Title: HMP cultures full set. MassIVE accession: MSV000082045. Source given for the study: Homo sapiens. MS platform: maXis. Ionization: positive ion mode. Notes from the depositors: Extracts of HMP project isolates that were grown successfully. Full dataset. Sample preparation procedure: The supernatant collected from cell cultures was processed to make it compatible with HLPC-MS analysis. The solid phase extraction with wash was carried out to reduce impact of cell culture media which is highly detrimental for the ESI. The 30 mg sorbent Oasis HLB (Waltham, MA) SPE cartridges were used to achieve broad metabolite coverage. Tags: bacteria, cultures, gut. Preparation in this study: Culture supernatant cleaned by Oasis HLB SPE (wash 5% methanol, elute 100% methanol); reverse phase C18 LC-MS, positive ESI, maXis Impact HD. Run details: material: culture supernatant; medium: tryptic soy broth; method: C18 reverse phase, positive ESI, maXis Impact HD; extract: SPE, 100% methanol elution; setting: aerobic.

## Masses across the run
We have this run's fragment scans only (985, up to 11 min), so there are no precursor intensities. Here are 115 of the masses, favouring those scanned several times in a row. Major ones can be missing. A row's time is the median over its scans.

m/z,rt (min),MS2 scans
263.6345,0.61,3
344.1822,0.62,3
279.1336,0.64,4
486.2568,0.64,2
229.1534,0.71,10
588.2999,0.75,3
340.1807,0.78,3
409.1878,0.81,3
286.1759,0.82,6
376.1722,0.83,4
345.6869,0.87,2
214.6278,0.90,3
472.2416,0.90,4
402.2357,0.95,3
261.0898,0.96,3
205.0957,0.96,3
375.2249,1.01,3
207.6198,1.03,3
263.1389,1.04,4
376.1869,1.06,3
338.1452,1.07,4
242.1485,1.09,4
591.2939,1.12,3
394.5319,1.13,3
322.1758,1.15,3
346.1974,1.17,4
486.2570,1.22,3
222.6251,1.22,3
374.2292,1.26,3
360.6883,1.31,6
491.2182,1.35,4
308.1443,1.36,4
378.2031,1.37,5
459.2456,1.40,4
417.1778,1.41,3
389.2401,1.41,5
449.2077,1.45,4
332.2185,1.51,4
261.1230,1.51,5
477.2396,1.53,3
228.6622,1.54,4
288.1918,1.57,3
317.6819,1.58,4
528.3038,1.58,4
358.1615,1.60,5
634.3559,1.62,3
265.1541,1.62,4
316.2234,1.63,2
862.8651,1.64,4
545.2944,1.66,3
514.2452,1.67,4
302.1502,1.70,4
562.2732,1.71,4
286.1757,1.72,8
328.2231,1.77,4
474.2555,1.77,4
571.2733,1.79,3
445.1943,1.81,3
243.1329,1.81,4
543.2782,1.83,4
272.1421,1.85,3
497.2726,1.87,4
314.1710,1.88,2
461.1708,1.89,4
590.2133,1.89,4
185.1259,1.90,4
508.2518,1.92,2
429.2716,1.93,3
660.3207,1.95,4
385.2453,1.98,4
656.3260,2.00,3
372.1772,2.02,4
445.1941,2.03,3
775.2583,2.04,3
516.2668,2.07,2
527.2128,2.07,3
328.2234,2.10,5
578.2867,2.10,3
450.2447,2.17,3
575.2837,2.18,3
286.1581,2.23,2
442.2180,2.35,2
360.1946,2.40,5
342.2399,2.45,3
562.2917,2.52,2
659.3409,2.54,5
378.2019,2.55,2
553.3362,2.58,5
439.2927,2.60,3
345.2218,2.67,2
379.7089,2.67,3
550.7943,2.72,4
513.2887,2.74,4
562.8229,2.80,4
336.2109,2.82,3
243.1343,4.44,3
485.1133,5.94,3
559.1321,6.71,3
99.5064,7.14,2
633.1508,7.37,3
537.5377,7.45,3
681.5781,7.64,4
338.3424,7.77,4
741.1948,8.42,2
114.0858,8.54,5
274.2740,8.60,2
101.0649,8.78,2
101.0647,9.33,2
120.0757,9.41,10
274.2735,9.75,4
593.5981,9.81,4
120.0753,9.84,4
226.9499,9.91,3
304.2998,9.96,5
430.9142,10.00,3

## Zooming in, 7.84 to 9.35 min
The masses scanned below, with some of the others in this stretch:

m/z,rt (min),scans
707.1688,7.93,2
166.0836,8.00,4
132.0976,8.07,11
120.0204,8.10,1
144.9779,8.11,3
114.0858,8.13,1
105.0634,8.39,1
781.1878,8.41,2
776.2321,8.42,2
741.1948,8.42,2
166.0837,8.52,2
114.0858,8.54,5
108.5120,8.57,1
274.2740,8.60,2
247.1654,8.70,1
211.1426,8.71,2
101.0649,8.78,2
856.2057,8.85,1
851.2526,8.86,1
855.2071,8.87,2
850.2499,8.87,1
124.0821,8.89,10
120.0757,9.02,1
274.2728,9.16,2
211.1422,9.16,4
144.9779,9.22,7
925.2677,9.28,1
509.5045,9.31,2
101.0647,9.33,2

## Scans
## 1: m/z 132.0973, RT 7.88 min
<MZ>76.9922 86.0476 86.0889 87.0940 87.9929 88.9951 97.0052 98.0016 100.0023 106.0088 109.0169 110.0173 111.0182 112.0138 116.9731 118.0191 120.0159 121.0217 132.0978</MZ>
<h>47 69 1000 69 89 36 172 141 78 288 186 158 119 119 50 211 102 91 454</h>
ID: No confident match or formula.

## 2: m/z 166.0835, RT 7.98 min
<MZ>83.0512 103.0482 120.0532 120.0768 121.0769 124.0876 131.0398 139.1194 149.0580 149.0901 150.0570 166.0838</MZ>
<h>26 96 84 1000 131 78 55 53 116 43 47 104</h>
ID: Ranked ion formulas (unconfirmed): C7H13NNaO2+, score 0.10. Losses from the precursor: CH2O2 to 120.0768.

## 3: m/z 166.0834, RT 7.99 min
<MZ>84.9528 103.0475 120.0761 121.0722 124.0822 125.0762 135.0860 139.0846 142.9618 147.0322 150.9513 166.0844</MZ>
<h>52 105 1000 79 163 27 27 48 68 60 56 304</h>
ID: Ranked ion formulas (unconfirmed): C4H12N3O4+, score 0.12.

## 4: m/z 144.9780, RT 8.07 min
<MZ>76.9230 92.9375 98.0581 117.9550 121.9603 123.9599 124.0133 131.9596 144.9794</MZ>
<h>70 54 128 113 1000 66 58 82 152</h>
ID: Reads as inorganic or metal-containing ion. This scan alone may not settle the call. Confidence 0.76.

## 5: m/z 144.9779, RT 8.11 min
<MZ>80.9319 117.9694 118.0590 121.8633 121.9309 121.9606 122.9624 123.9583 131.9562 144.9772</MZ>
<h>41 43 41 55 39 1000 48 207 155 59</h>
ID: Reads as inorganic or metal-containing ion. Confidence 0.80.

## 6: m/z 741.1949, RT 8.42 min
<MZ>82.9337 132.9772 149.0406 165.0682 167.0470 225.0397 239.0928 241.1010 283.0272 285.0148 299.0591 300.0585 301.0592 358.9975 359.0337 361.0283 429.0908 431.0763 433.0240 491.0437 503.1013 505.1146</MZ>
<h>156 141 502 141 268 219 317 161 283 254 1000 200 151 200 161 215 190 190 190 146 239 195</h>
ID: Reads as siloxane background ion. This scan alone may not settle the call. Confidence 0.93.

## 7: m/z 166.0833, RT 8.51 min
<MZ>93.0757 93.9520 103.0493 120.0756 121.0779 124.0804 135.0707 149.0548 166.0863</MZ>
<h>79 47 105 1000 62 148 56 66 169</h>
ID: Tentative composition C7H13NNaO2+. This scan alone may not settle the call.

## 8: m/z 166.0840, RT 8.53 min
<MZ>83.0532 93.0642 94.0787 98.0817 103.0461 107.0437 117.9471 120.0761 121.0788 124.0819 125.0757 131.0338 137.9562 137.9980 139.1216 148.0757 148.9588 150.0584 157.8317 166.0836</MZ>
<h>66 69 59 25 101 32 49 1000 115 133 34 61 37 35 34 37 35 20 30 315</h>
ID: Tentative composition C7H13NNaO2+. This scan alone may not settle the call.

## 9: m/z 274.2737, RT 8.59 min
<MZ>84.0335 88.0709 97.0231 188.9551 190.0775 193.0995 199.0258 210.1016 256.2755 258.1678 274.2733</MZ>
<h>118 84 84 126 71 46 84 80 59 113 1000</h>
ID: Tentative composition C16H36NO2+.

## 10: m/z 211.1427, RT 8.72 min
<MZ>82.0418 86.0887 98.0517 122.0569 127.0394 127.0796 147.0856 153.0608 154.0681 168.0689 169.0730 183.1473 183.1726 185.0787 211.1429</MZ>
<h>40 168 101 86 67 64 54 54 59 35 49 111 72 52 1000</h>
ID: Tentative composition C11H19N2O2+. This scan alone may not settle the call.

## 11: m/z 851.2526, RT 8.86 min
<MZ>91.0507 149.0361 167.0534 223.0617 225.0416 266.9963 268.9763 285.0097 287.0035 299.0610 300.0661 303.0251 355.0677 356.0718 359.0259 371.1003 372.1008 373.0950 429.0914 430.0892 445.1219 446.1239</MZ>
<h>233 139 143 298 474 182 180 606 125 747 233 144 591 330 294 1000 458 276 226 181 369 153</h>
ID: Reads as siloxane background ion. Confidence 0.95.

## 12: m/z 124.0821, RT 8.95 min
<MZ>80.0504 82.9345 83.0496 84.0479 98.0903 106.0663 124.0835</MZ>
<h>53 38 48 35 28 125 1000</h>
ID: No confident match or formula.

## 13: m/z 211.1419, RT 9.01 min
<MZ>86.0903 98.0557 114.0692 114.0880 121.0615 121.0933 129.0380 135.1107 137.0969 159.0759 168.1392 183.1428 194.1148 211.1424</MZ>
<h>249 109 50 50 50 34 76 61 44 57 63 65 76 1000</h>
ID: Losses from the precursor: NH3 to 194.1148.

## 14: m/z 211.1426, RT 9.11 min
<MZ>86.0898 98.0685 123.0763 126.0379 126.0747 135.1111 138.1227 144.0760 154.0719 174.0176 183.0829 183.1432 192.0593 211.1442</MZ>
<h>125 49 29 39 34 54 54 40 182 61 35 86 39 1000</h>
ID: Tentative composition C11H19N2O2+. This scan alone may not settle the call.

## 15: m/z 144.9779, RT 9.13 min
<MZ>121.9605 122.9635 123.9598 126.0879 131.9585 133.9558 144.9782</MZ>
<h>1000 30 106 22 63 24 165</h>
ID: Reads as inorganic or metal-containing ion. This scan alone may not settle the call. Confidence 0.71.

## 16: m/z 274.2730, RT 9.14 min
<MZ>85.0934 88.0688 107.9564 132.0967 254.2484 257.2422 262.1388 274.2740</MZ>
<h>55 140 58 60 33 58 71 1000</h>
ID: Tentative composition C16H36NO2+. This scan alone may not settle the call.

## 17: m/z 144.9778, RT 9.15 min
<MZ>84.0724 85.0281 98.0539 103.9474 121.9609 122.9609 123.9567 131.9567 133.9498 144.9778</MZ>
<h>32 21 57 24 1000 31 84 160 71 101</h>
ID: Reads as inorganic or metal-containing ion. This scan alone may not settle the call. Confidence 0.72.

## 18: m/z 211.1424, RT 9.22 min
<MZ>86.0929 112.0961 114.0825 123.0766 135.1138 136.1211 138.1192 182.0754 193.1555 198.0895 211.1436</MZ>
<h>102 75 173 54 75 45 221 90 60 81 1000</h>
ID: Tentative composition C11H19N2O2+. This scan alone may not settle the call.

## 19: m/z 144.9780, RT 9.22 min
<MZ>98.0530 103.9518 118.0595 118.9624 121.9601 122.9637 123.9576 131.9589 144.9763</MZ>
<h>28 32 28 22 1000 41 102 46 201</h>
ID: Reads as inorganic or metal-containing ion. Confidence 0.80.

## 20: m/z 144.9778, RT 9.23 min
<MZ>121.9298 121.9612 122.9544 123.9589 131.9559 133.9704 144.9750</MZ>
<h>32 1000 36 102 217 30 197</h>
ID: Reads as inorganic or metal-containing ion. This scan alone may not settle the call. Confidence 0.70.

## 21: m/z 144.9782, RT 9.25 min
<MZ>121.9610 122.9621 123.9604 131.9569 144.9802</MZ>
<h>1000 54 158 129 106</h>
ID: Reads as inorganic or metal-containing ion. This scan alone may not settle the call. Confidence 0.69.

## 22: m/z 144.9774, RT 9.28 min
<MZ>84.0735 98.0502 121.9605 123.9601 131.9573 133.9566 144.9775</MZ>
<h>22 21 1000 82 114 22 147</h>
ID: Reads as inorganic or metal-containing ion. Confidence 0.80.

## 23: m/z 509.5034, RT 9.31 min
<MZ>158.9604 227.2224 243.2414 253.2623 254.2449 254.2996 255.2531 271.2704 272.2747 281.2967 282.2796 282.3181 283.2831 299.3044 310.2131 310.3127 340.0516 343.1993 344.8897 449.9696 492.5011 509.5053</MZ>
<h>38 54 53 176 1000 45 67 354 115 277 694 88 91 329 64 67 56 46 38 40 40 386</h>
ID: Composition C32H65N2O2+; not identified further. This scan alone may not settle the call.

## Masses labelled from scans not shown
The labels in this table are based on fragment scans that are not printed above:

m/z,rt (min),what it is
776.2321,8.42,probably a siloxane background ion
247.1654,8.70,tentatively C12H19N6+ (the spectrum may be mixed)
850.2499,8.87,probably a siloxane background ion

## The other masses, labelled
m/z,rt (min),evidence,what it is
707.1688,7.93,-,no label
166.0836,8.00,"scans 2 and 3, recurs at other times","no label (perhaps background, or a peak's tail)"
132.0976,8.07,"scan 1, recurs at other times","no label (perhaps background, or a peak's tail)"
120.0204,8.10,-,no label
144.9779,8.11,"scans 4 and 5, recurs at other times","probably an inorganic or metal-containing ion (perhaps background, or a peak's tail)"
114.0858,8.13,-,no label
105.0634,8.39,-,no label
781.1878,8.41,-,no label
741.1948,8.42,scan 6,probably a siloxane background ion
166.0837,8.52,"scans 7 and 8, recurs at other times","tentatively C7H13NNaO2+ (perhaps background, or a peak's tail)"
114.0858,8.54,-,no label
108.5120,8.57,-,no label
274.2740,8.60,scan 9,tentatively C16H36NO2+
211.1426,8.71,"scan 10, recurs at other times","tentatively C11H19N2O2+ (perhaps background, or a peak's tail)"
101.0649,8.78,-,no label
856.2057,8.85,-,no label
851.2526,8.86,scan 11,probably a siloxane background ion
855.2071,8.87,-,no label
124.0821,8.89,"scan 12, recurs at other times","no label (perhaps background, or a peak's tail)"
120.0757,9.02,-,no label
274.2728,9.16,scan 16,tentatively C16H36NO2+
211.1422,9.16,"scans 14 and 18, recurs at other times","tentatively C11H19N2O2+ (perhaps background, or a peak's tail)"
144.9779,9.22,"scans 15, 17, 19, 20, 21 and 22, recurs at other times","probably an inorganic or metal-containing ion (perhaps background, or a peak's tail)"
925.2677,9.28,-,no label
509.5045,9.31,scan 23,probably C32H65N2O2+
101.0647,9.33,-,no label